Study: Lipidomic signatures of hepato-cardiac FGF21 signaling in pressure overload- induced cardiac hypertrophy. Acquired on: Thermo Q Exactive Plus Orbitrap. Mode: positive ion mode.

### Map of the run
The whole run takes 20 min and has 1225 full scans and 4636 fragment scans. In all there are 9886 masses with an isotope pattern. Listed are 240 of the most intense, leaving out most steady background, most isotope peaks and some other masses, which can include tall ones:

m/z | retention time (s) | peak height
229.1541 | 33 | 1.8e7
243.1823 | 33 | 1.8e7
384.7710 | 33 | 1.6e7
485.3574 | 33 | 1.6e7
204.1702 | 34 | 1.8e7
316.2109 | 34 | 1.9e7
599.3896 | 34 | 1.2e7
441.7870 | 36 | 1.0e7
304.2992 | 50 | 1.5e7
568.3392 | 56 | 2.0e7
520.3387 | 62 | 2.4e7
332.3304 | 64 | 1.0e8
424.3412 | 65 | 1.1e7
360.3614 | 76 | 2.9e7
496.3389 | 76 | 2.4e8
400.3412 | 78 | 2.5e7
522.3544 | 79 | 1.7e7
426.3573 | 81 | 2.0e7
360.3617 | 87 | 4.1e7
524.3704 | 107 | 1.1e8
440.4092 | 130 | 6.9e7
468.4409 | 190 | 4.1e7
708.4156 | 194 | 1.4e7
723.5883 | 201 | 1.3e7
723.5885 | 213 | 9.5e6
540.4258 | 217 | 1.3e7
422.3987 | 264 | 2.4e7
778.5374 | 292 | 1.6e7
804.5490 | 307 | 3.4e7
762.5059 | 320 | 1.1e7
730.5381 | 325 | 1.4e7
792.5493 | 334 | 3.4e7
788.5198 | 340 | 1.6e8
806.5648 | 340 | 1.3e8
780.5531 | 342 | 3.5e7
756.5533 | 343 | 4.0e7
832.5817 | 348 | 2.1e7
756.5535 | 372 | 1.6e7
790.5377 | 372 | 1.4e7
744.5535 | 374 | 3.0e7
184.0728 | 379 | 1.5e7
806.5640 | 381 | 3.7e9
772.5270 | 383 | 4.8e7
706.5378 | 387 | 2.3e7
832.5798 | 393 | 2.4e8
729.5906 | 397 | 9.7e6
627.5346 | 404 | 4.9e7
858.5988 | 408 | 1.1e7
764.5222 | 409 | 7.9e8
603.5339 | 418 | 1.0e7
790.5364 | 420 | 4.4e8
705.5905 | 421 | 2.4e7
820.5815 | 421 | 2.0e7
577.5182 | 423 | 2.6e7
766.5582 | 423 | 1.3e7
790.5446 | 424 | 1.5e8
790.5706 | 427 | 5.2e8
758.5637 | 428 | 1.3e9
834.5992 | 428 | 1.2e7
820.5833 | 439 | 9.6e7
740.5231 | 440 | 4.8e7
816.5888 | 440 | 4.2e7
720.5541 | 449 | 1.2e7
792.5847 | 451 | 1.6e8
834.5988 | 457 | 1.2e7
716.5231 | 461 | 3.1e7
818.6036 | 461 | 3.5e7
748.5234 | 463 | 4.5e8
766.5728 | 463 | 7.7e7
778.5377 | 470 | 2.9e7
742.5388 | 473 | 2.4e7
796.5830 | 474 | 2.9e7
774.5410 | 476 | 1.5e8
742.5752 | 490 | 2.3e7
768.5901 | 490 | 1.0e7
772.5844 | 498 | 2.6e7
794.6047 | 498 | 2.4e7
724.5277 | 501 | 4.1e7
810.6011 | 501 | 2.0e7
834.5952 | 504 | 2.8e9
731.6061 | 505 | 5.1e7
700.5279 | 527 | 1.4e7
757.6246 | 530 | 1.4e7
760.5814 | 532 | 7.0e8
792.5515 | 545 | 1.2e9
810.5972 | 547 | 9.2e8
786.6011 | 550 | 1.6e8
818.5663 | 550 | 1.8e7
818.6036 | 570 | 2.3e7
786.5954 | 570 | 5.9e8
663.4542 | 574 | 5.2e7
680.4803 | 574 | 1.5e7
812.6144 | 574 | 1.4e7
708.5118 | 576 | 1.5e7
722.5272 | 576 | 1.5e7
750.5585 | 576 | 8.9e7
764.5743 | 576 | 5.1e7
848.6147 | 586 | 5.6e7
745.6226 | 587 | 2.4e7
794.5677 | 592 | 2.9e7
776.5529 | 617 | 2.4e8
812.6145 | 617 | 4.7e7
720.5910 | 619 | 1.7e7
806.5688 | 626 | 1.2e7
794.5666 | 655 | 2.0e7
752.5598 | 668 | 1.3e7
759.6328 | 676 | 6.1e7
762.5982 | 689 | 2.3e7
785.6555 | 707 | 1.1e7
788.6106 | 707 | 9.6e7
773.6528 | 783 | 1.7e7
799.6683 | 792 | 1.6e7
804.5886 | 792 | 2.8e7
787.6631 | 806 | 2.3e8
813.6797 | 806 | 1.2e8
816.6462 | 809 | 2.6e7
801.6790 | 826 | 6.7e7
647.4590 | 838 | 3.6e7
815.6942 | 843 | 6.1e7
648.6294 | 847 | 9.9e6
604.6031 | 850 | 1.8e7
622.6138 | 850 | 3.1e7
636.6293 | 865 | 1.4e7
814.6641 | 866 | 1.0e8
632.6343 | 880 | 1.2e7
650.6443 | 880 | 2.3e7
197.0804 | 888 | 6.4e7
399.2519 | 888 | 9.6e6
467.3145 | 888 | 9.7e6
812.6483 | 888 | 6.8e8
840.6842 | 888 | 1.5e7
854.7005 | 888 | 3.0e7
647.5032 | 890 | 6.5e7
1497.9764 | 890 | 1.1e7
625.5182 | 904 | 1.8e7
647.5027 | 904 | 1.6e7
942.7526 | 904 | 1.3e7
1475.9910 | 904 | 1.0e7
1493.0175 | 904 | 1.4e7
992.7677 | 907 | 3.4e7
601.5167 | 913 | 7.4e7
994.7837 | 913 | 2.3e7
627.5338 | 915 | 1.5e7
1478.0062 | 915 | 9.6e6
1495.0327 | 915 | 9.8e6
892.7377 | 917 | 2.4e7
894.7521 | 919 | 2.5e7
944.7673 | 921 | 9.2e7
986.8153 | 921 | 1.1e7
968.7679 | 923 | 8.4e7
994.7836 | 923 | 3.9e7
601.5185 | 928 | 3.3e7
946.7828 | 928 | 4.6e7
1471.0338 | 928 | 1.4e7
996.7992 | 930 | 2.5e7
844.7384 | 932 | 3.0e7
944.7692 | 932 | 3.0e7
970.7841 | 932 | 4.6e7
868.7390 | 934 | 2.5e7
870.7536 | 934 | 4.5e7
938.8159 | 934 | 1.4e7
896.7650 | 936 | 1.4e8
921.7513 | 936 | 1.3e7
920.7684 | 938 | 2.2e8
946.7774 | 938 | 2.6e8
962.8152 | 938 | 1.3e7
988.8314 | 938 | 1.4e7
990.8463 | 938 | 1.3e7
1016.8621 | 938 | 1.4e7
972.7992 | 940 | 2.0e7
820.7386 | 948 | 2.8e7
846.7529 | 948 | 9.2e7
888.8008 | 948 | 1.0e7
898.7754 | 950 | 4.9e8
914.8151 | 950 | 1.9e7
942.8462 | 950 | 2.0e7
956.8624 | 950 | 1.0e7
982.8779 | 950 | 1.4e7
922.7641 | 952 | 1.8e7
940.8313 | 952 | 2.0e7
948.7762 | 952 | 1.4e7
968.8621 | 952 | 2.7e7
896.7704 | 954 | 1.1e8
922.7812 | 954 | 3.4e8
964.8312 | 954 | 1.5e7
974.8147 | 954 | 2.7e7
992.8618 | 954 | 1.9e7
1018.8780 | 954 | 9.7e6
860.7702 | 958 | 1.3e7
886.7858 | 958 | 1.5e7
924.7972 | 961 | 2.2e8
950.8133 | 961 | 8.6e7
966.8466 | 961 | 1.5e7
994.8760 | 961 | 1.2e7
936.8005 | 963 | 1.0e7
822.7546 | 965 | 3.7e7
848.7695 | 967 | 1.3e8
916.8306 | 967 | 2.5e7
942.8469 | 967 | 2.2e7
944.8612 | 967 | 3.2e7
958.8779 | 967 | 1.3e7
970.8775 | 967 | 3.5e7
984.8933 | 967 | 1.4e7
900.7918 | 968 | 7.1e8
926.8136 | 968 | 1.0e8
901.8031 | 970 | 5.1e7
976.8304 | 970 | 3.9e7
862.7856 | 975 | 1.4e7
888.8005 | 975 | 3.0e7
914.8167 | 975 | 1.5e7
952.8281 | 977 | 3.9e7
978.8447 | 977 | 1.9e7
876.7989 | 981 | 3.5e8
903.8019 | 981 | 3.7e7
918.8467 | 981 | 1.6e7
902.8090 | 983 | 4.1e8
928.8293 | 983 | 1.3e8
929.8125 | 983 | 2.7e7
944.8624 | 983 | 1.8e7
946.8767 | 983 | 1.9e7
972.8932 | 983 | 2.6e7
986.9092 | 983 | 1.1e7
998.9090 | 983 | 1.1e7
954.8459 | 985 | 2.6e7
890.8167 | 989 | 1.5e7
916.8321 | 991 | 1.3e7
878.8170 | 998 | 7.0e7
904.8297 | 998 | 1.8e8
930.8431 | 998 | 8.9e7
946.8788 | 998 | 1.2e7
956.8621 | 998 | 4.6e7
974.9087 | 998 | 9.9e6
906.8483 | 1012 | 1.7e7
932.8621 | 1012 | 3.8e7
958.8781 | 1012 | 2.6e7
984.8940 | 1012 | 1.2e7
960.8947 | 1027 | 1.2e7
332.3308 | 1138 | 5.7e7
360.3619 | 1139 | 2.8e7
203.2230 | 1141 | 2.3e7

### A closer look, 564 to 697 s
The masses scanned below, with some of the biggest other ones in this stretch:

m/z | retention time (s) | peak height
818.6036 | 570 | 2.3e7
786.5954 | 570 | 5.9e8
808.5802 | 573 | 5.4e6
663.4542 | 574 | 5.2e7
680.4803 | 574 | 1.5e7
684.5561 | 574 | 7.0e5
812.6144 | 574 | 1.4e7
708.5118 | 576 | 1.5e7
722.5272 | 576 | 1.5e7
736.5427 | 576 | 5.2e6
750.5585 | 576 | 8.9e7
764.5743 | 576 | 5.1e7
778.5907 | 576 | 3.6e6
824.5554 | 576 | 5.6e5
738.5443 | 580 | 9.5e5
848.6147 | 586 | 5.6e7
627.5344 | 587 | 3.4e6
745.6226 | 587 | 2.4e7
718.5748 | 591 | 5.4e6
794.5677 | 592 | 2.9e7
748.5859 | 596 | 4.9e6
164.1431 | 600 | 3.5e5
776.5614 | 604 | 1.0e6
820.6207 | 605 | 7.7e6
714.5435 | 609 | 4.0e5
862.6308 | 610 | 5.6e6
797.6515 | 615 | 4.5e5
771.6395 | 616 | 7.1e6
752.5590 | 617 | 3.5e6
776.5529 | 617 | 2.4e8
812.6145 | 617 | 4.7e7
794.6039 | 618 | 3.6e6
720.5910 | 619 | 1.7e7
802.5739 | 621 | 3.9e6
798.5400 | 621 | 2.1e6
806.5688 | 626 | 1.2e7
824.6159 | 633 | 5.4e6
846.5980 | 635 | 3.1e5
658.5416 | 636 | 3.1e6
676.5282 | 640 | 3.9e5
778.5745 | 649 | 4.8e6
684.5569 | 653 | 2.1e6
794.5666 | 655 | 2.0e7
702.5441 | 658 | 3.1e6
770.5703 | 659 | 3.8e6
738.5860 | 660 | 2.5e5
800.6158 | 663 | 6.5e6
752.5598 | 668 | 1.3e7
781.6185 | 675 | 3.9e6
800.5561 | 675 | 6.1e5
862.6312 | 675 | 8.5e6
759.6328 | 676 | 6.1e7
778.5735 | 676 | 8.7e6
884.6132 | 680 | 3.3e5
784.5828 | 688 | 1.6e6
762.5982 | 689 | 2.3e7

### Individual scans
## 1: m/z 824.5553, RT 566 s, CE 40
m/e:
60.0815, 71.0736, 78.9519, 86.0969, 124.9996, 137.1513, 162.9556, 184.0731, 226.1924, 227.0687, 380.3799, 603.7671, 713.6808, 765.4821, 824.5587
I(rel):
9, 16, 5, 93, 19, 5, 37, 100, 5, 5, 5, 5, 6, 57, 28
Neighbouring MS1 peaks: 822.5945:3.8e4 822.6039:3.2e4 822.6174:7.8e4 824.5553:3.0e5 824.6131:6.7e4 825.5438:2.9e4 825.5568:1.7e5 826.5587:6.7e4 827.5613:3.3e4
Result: Composition C47H80NNaO7P+; not identified further. This ion alone may not settle the call. Estimated probability 0.93.
Peaks: 60.0815 = C3H10N+; 86.0969 = C5H12N+; 765.4821 = C44H71NaO7P+; 824.5587 = precursor

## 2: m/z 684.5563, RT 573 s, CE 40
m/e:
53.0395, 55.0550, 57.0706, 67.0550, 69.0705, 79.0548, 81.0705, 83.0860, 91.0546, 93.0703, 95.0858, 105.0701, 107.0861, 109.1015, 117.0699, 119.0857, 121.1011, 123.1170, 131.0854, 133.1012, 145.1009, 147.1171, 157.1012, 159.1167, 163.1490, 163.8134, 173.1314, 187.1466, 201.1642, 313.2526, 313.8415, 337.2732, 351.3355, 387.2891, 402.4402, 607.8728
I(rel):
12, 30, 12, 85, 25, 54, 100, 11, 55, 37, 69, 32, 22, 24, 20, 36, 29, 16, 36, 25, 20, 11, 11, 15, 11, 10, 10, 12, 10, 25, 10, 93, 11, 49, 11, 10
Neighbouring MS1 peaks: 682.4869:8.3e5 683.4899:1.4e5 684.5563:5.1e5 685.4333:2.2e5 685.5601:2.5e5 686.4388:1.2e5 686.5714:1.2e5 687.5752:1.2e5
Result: Likely formula C43H70O5 ([M+NH4]+, ion C43H74NO5+). Estimated probability 0.96.
Peaks: 53.0395 = C4H5+; 55.0550 = C4H7+; 57.0706 = C4H9+; 67.0550 = C5H7+; 69.0705 = C5H9+; 79.0548 = C6H7+; 81.0705 = C6H9+; 83.0860 = C6H11+; 91.0546 = C7H7+; 93.0703 = C7H9+; 95.0858 = C7H11+; 105.0701 = C8H9+; 107.0861 = C8H11+; 109.1015 = C8H13+; 117.0699 = C9H9+; 119.0857 = C9H11+; 121.1011 = C9H13+; 123.1170 = C9H15+; 131.0854 = C10H11+; 133.1012 = C10H13+; 145.1009 = C11H13+; 147.1171 = C11H15+; 157.1012 = C12H13+; 159.1167 = C12H15+; 163.1490 = C12H19+; 201.1642 = C15H21+; 313.2526 = C22H33O+; 337.2732 = C21H37O3+; 387.2891 = C25H39O3+

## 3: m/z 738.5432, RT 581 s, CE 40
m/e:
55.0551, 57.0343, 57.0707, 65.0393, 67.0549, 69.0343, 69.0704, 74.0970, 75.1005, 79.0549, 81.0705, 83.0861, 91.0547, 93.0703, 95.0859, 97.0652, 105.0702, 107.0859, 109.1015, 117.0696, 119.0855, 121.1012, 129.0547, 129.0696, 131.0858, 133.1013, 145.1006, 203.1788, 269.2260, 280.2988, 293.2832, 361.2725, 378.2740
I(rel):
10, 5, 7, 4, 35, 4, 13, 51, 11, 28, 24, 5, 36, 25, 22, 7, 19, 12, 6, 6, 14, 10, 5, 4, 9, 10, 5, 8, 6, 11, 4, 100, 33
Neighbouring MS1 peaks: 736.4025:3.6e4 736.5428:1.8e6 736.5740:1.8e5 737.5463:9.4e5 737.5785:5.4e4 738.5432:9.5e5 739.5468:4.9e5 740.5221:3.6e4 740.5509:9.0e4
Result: Composition C42H77NO7P+; not identified further. Estimated probability 1.00.
Peaks: 55.0551 = C4H7+; 57.0343 = C3H5O+; 57.0707 = C4H9+; 65.0393 = C5H5+; 67.0549 = C5H7+; 69.0343 = C4H5O+; 69.0704 = C5H9+; 74.0970 = C4H12N+; 79.0549 = C6H7+; 81.0705 = C6H9+; 83.0861 = C6H11+; 91.0547 = C7H7+; 93.0703 = C7H9+; 95.0859 = C7H11+; 97.0652 = C6H9O+; 105.0702 = C8H9+; 107.0859 = C8H11+; 109.1015 = C8H13+; 117.0696 = C9H9+; 119.0855 = C9H11+; 121.1012 = C9H13+; 129.0547 = C6H9O3+; 129.0696 = C10H9+; 131.0858 = C10H11+; 133.1013 = C10H13+; 145.1006 = C11H13+; 203.1788 = C15H23+; 269.2260 = C20H29+; 293.2832 = C20H37O+; 361.2725 = C23H37O3+

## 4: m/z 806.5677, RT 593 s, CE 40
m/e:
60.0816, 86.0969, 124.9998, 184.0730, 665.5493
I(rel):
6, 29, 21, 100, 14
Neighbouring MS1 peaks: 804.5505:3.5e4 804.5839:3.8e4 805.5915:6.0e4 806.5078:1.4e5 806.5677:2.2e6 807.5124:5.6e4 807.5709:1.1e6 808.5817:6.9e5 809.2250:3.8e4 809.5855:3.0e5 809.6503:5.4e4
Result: Composition C46H81NO8P+; not identified further. Estimated probability 1.00.
Peaks: 60.0816 = C3H10N+; 86.0969 = C5H12N+; 124.9998 = C2H6O4P+; 184.0730 = C5H15NO4P+

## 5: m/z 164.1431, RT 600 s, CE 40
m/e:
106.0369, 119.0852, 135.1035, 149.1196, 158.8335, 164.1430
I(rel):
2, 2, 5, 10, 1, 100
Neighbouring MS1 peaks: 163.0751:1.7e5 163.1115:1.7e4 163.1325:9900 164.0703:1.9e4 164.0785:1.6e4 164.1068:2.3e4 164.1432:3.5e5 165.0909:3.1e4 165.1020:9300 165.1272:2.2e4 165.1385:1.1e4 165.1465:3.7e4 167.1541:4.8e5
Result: Tentative composition C11H18N+. This ion alone may not settle the call. Estimated probability 0.88.
Peaks: 119.0852 = C9H11+; 149.1196 = C10H15N+•; 164.1430 = precursor

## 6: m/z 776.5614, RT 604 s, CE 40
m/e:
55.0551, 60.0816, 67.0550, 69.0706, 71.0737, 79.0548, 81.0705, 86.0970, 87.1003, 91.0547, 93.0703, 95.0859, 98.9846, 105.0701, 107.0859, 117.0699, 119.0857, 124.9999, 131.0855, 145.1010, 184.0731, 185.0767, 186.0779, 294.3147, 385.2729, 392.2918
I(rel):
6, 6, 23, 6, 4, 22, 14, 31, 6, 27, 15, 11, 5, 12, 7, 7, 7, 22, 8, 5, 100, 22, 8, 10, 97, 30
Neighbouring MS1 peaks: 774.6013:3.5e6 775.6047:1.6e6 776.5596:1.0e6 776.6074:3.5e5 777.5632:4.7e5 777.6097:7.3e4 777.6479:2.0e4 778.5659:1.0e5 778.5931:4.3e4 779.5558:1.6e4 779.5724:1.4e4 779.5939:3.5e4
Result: Tentative composition C45H79NO7P+. Estimated probability 0.85.
Peaks: 55.0551 = C4H7+; 60.0816 = C3H10N+; 67.0550 = C5H7+; 69.0706 = C5H9+; 79.0548 = C6H7+; 81.0705 = C6H9+; 86.0970 = C5H12N+; 91.0547 = C7H7+; 93.0703 = C7H9+; 95.0859 = C7H11+; 98.9846 = H4O4P+; 105.0701 = C8H9+; 107.0859 = C8H11+; 117.0699 = C9H9+; 119.0857 = C9H11+; 124.9999 = C2H6O4P+; 131.0855 = C10H11+; 145.1010 = C11H13+; 184.0731 = C5H15NO4P+; 294.3147 = C20H40N+; 392.2918 = C20H43NO4P+

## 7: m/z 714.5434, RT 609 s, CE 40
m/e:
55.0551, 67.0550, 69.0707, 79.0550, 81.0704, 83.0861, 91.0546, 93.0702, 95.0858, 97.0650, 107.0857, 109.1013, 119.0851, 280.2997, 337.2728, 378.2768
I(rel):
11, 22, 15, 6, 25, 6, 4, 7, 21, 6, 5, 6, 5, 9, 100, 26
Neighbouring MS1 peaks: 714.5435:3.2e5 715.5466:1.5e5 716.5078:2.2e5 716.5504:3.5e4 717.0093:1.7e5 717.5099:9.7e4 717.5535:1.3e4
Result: Composition C40H77NO7P+; not identified further. Estimated probability 0.98.
Peaks: 55.0551 = C4H7+; 67.0550 = C5H7+; 69.0707 = C5H9+; 79.0550 = C6H7+; 81.0704 = C6H9+; 83.0861 = C6H11+; 91.0546 = C7H7+; 93.0702 = C7H9+; 95.0858 = C7H11+; 97.0650 = C6H9O+; 107.0857 = C8H11+; 109.1013 = C8H13+; 119.0851 = C9H11+; 280.2997 = C19H38N+; 337.2728 = C21H37O3+; 378.2768 = C19H41NO4P+

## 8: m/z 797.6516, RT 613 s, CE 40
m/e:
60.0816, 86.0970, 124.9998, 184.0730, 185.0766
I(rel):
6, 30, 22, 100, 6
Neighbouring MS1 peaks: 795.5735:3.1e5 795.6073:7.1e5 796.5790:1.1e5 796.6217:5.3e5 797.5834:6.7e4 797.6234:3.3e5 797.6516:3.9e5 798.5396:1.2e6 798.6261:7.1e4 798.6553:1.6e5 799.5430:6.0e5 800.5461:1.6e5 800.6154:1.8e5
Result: Lipid SM 41:3;O2 (C46H89N2O6P, [M+H]+); chains and positions are not fixed. Estimated probability 0.98.
Peaks: 60.0816 = C3H10N+; 86.0970 = C5H12N+; 124.9998 = C2H6O4P+; 184.0730 = C5H15NO4P+

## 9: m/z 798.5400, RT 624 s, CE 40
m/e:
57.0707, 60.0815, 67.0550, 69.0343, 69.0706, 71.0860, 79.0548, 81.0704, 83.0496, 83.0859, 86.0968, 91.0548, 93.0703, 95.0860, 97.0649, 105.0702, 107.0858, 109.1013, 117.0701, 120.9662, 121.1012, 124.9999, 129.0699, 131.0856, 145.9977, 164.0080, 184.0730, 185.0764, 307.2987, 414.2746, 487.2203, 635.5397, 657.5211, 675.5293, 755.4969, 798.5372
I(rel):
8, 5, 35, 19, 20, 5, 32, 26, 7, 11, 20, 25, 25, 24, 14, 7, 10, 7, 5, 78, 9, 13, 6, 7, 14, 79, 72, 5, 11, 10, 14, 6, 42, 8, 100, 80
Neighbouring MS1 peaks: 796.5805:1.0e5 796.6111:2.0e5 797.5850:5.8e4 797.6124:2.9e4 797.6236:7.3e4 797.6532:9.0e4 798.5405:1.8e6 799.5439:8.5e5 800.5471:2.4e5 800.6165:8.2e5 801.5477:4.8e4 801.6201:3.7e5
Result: Composition C45H78NNaO7P+; not identified further. Estimated probability 0.92.
Peaks: 57.0707 = C4H9+; 60.0815 = C3H10N+; 67.0550 = C5H7+; 69.0343 = C4H5O+; 69.0706 = C5H9+; 71.0860 = C5H11+; 79.0548 = C6H7+; 81.0704 = C6H9+; 83.0496 = C5H7O+; 83.0859 = C6H11+; 86.0968 = C5H12N+; 91.0548 = C7H7+; 93.0703 = C7H9+; 95.0860 = C7H11+; 97.0649 = C6H9O+; 105.0702 = C8H9+; 107.0858 = C8H11+; 109.1013 = C8H13+; 117.0701 = C9H9+; 121.1012 = C9H13+; 129.0699 = C10H9+; 131.0856 = C10H11+; 145.9977 = C2H6NNaO3P+; 164.0080 = C2H8NNaO4P+; 414.2746 = C20H42NNaO4P+; 487.2203 = C25H37NaO6P+; 755.4969 = C43H73NaO7P+; 798.5372 = precursor

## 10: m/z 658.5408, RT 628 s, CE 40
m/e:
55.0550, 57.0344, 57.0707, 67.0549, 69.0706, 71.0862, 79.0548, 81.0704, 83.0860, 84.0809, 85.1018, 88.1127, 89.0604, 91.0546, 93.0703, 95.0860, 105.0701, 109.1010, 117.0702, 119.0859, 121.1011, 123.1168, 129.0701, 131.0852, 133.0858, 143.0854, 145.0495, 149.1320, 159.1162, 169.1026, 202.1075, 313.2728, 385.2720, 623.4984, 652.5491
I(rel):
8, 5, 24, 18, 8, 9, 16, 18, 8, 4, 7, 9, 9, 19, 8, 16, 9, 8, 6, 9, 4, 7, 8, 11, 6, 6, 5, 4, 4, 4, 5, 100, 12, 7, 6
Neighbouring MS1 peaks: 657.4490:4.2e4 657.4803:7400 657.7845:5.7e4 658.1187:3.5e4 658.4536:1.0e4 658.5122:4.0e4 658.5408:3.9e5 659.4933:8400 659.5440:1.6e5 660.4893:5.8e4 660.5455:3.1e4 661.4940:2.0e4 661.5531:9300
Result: Composition C41H72NO5+; not identified further. Estimated probability 1.00.
Peaks: 55.0550 = C4H7+; 57.0344 = C3H5O+; 57.0707 = C4H9+; 67.0549 = C5H7+; 69.0706 = C5H9+; 71.0862 = C5H11+; 79.0548 = C6H7+; 81.0704 = C6H9+; 83.0860 = C6H11+; 85.1018 = C6H13+; 91.0546 = C7H7+; 93.0703 = C7H9+; 95.0860 = C7H11+; 105.0701 = C8H9+; 109.1010 = C8H13+; 117.0702 = C9H9+; 119.0859 = C9H11+; 121.1011 = C9H13+; 123.1168 = C9H15+; 129.0701 = C10H9+; 131.0852 = C10H11+; 143.0854 = C11H11+; 145.0495 = C6H9O4+; 149.1320 = C11H17+; 169.1026 = C13H13+; 202.1075 = C9H16NO4+; 313.2728 = C19H37O3+

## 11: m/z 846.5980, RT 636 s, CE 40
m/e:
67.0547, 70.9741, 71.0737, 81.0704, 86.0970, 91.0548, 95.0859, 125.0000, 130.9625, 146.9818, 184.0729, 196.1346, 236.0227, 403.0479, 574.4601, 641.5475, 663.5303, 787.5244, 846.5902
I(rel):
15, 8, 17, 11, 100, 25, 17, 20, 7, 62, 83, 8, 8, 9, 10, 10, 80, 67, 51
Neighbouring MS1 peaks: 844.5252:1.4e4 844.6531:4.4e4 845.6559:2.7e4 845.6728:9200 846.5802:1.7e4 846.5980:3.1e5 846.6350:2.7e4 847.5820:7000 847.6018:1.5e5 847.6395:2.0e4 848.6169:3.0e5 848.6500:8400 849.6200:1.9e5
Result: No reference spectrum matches. No confident formula. Mass differences fit C3H9N to 787.5244. Low-mass fragments fit 95.0859 C7H11+, 91.0548 C7H7+, 86.0970 C5H12N+, 81.0704 C6H9+, 67.0547 C5H7+.

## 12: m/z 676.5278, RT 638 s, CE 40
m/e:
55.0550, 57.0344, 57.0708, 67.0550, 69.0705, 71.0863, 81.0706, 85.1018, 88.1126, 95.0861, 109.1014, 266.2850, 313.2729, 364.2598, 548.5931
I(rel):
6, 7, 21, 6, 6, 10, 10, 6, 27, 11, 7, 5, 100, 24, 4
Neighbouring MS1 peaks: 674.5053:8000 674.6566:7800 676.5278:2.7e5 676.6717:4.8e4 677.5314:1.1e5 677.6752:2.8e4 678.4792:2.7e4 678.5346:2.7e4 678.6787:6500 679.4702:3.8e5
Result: Likely formula C37H74NO7P ([M+H]+, ion C37H75NO7P+). Estimated probability 0.98.
Peaks: 55.0550 = C4H7+; 57.0344 = C3H5O+; 57.0708 = C4H9+; 67.0550 = C5H7+; 69.0705 = C5H9+; 71.0863 = C5H11+; 81.0706 = C6H9+; 85.1018 = C6H13+; 88.1126 = C5H14N+; 95.0861 = C7H11+; 109.1014 = C8H13+; 266.2850 = C18H36N+; 313.2729 = C19H37O3+; 364.2598 = C18H39NO4P+

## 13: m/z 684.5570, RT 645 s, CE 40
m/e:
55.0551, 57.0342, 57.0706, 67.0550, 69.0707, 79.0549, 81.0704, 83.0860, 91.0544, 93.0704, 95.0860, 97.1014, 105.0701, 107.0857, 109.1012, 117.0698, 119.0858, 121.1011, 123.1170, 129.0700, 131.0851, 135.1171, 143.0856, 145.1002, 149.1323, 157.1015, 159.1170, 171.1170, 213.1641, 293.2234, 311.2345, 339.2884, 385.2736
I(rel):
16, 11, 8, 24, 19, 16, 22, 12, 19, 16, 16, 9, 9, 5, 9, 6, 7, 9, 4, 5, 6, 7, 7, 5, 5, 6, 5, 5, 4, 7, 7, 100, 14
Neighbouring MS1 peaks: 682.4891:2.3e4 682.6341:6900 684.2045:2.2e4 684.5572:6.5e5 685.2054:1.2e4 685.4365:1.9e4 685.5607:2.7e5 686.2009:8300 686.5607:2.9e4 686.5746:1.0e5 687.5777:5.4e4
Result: Tentative composition C43H74NO5+.
Peaks: 55.0551 = C4H7+; 57.0342 = C3H5O+; 57.0706 = C4H9+; 67.0550 = C5H7+; 69.0707 = C5H9+; 79.0549 = C6H7+; 81.0704 = C6H9+; 83.0860 = C6H11+; 91.0544 = C7H7+; 93.0704 = C7H9+; 95.0860 = C7H11+; 97.1014 = C7H13+; 105.0701 = C8H9+; 107.0857 = C8H11+; 109.1012 = C8H13+; 117.0698 = C9H9+; 119.0858 = C9H11+; 121.1011 = C9H13+; 123.1170 = C9H15+; 129.0700 = C10H9+; 131.0851 = C10H11+; 135.1171 = C10H15+; 143.0856 = C11H11+; 149.1323 = C11H17+; 157.1015 = C12H13+; 159.1170 = C12H15+; 171.1170 = C13H15+; 213.1641 = C16H21+; 339.2884 = C21H39O3+; 385.2736 = C25H37O3+

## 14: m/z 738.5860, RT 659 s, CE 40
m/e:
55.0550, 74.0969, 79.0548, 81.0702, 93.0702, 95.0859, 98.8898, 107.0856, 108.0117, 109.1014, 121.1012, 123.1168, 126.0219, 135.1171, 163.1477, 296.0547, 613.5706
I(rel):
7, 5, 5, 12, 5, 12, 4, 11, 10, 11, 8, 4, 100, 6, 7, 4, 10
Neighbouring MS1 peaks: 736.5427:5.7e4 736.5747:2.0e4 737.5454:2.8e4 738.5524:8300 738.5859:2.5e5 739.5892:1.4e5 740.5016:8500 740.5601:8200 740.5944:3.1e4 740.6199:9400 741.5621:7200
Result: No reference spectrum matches. No confident formula. Low-mass fragments fit 135.1171 C10H15+, 121.1012 C9H13+, 109.1014 C8H13+, 107.0856 C8H11+, 95.0859 C7H11+, 81.0702 C6H9+, 79.0548 C6H7+, 55.0550 C4H7+.

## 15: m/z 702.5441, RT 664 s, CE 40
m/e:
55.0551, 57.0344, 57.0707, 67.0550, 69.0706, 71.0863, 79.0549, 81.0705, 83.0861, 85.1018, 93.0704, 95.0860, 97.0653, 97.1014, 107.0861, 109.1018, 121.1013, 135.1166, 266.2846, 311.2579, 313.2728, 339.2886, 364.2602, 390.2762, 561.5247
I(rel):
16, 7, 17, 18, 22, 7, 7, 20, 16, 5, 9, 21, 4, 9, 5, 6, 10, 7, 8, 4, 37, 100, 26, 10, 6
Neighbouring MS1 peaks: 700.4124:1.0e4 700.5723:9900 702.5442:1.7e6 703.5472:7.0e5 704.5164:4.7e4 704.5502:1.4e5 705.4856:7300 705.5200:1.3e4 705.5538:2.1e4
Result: Lipid PE O-34:2 (C39H76NO7P, [M+H]+); chains and positions are not fixed. Estimated probability 0.92.
Peaks: 55.0551 = C4H7+; 57.0344 = C3H5O+; 57.0707 = C4H9+; 67.0550 = C5H7+; 69.0706 = C5H9+; 71.0863 = C5H11+; 79.0549 = C6H7+; 81.0705 = C6H9+; 83.0861 = C6H11+; 85.1018 = C6H13+; 93.0704 = C7H9+; 95.0860 = C7H11+; 97.0653 = C6H9O+; 97.1014 = C7H13+; 107.0861 = C8H11+; 109.1018 = C8H13+; 121.1013 = C9H13+; 135.1166 = C10H15+; 266.2846 = C18H36N+; 311.2579 = C19H35O3+; 313.2728 = C19H37O3+; 339.2886 = C21H39O3+; 364.2602 = C18H39NO4P+; 390.2762 = C20H41NO4P+; 561.5247 = C37H69O3+

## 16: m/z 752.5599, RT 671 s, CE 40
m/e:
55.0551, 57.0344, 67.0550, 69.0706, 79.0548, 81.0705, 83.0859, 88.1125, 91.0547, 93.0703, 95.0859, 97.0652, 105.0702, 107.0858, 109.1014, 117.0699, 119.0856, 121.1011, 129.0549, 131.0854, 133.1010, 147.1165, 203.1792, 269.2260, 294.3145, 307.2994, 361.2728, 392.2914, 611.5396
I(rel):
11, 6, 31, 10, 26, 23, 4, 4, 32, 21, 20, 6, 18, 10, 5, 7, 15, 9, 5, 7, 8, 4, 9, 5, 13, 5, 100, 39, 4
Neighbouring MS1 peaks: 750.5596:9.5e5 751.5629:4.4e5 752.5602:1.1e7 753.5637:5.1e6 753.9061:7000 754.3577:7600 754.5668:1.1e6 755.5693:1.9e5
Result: [M+H]+ of C43H78NO7P. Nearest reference: PE O-38:5; the fit is partial.
Peaks: 91.0547 = C7H7+; 93.0703 = C7H9+; 95.0859 = C7H11+; 97.0652 = C6H9O+; 105.0702 = C8H9+; 107.0858 = C8H11+; 109.1014 = C8H13+; 117.0699 = C9H9+; 119.0856 = C9H11+; 121.1011 = C9H13+; 129.0549 = C6H9O3+; 131.0854 = C10H11+; 133.1010 = C10H13+; 147.1165 = C11H15+; 203.1792 = C15H23+; 269.2260 = C20H29+; 294.3145 = C20H40N+; 307.2994 = C21H39O+; 361.2728 = C23H37O3+; 392.2914 = C20H43NO4P+

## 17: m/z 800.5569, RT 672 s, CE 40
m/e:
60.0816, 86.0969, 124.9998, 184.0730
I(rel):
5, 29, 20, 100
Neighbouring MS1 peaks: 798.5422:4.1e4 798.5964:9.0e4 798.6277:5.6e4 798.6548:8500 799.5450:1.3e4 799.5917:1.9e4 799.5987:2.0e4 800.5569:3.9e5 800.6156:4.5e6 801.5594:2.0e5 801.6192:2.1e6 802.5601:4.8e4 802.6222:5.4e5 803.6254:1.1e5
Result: Composition C45H80NNaO7P+; not identified further. This ion alone may not settle the call. Estimated probability 0.97.
Peaks: 60.0816 = C3H10N+; 86.0969 = C5H12N+

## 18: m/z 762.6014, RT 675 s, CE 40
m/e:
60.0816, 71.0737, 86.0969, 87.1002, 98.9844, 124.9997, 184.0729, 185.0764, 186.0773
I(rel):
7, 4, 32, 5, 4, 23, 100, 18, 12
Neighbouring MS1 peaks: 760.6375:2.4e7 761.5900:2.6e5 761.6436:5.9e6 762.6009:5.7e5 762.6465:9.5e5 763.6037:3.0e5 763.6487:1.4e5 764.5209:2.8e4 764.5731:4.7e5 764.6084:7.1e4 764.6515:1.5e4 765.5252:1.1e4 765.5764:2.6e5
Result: Lipid PC 34:0 (C42H84NO8P, [M+H]+); chains and positions are not fixed. Estimated probability 0.94.
Peaks: 60.0816 = C3H10N+; 86.0969 = C5H12N+; 98.9844 = H4O4P+; 124.9997 = C2H6O4P+; 184.0729 = C5H15NO4P+

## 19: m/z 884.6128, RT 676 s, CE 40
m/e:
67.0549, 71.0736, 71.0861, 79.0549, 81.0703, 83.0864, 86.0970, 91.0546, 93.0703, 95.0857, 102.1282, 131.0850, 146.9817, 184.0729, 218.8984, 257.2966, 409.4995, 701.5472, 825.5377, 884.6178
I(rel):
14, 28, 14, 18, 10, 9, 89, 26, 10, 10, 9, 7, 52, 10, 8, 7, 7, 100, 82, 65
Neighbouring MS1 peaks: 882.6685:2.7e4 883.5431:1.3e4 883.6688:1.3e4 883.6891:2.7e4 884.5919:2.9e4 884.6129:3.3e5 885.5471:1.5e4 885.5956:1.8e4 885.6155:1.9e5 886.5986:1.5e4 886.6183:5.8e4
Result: Likely formula C50H88NO8P ([M+Na]+, ion C50H88NNaO8P+). Estimated probability 0.91.
Peaks: 67.0549 = C5H7+; 71.0861 = C5H11+; 79.0549 = C6H7+; 81.0703 = C6H9+; 83.0864 = C6H11+; 86.0970 = C5H12N+; 91.0546 = C7H7+; 93.0703 = C7H9+; 95.0857 = C7H11+; 102.1282 = C6H16N+; 131.0850 = C10H11+; 146.9817 = C2H5NaO4P+; 825.5377 = C47H79NaO8P+; 884.6178 = precursor

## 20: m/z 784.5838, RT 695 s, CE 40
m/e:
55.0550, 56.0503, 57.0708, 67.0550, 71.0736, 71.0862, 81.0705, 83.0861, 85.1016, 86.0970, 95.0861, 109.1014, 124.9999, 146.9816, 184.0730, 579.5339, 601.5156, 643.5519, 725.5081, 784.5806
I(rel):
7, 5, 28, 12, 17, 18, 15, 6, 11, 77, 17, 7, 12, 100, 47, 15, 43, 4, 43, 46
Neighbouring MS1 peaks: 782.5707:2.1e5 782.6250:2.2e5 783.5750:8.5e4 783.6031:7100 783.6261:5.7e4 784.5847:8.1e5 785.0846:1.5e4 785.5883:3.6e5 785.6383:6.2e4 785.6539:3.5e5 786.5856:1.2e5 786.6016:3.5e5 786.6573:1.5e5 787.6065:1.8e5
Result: This mass peaks at the same time as that of scan 18, and the two masses fit one molecule, C42H84NO8P, as [M+H]+ there and [M+Na]+ here. [M+Na]+ of C42H84NO8P. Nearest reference: PC 34:0; the fit is partial.
Peaks: 71.0862 = C5H11+; 81.0705 = C6H9+; 83.0861 = C6H11+; 85.1016 = C6H13+; 86.0970 = C5H12N+; 95.0861 = C7H11+; 109.1014 = C8H13+; 146.9816 = C2H5NaO4P+; 784.5806 = precursor

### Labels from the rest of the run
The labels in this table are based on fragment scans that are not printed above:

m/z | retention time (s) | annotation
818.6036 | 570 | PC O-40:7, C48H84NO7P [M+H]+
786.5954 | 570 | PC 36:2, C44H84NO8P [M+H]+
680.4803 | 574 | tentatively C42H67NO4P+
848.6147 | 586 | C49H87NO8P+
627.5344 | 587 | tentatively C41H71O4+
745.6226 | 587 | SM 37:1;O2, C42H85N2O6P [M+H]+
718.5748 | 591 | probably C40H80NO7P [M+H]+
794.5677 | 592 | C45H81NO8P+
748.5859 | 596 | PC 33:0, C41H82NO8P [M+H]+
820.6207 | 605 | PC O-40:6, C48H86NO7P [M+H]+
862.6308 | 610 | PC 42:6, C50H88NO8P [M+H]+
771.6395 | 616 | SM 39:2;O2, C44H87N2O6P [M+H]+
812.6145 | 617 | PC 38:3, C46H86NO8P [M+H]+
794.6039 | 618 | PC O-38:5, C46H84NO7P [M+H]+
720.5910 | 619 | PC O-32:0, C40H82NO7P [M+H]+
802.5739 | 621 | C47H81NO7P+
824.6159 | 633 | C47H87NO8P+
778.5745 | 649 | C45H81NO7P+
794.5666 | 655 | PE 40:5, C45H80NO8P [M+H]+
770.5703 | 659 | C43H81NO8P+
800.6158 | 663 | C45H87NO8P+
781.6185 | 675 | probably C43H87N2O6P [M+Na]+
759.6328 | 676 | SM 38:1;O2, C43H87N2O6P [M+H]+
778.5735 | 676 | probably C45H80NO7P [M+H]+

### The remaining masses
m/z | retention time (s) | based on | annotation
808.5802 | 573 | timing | probably [M+Na]+ of the molecule that gives 786.5954 (PC 36:2)
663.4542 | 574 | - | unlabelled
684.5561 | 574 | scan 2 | probably C43H70O5 [M+NH4]+
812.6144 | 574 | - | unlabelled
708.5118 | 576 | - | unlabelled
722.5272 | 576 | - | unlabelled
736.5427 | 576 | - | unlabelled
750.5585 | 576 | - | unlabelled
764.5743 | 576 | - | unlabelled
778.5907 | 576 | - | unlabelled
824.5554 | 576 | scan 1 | probably C47H80NNaO7P+
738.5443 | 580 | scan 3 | C42H77NO7P+
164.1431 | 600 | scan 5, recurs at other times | tentatively C11H18N+ (perhaps background, or a peak's tail)
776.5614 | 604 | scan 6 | tentatively C45H79NO7P+
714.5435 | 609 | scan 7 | C40H77NO7P+
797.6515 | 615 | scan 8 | SM 41:3;O2, C46H89N2O6P [M+H]+
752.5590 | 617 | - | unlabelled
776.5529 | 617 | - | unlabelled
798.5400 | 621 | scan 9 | C45H78NNaO7P+
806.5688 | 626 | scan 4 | C46H81NO8P+
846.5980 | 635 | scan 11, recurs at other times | unlabelled (perhaps background, or a peak's tail)
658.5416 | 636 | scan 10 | C41H72NO5+
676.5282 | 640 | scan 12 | probably C37H74NO7P [M+H]+
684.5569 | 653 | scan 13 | tentatively C43H74NO5+
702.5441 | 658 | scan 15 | PE O-34:2, C39H76NO7P [M+H]+
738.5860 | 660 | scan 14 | unlabelled
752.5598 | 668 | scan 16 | tentatively PE O-38:5 or an isomer, C43H78NO7P [M+H]+
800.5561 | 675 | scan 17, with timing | probably [M+Na]+ of the molecule that gives 778.5735 (C45H80NO7P)
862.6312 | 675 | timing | probably [M+H]+ of the molecule that gives 884.6132 (C50H88NO8P)
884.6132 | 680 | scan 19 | probably C50H88NO8P [M+Na]+
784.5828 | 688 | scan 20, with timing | probably [M+Na]+ of the molecule that gives 762.5982 (PC 34:0)
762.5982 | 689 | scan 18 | PC 34:0, C42H84NO8P [M+H]+

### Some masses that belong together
- At 570 s, 2 masses probably come from one molecule, PC 36:2 (C44H84NO8P): 786.5954 [M+H]+ and 808.5802 [M+Na]+.
- At 676 s, 2 masses probably come from one molecule, C45H80NO7P: 778.5735 [M+H]+ and 800.5561 [M+Na]+.
- At 680 s, 2 masses probably come from one molecule, C50H88NO8P: 884.6132 [M+Na]+ and 862.6312 [M+H]+.
- At 689 s, 2 masses probably come from one molecule, PC 34:0 (C42H84NO8P): 762.5982 [M+H]+ and 784.5828 [M+Na]+.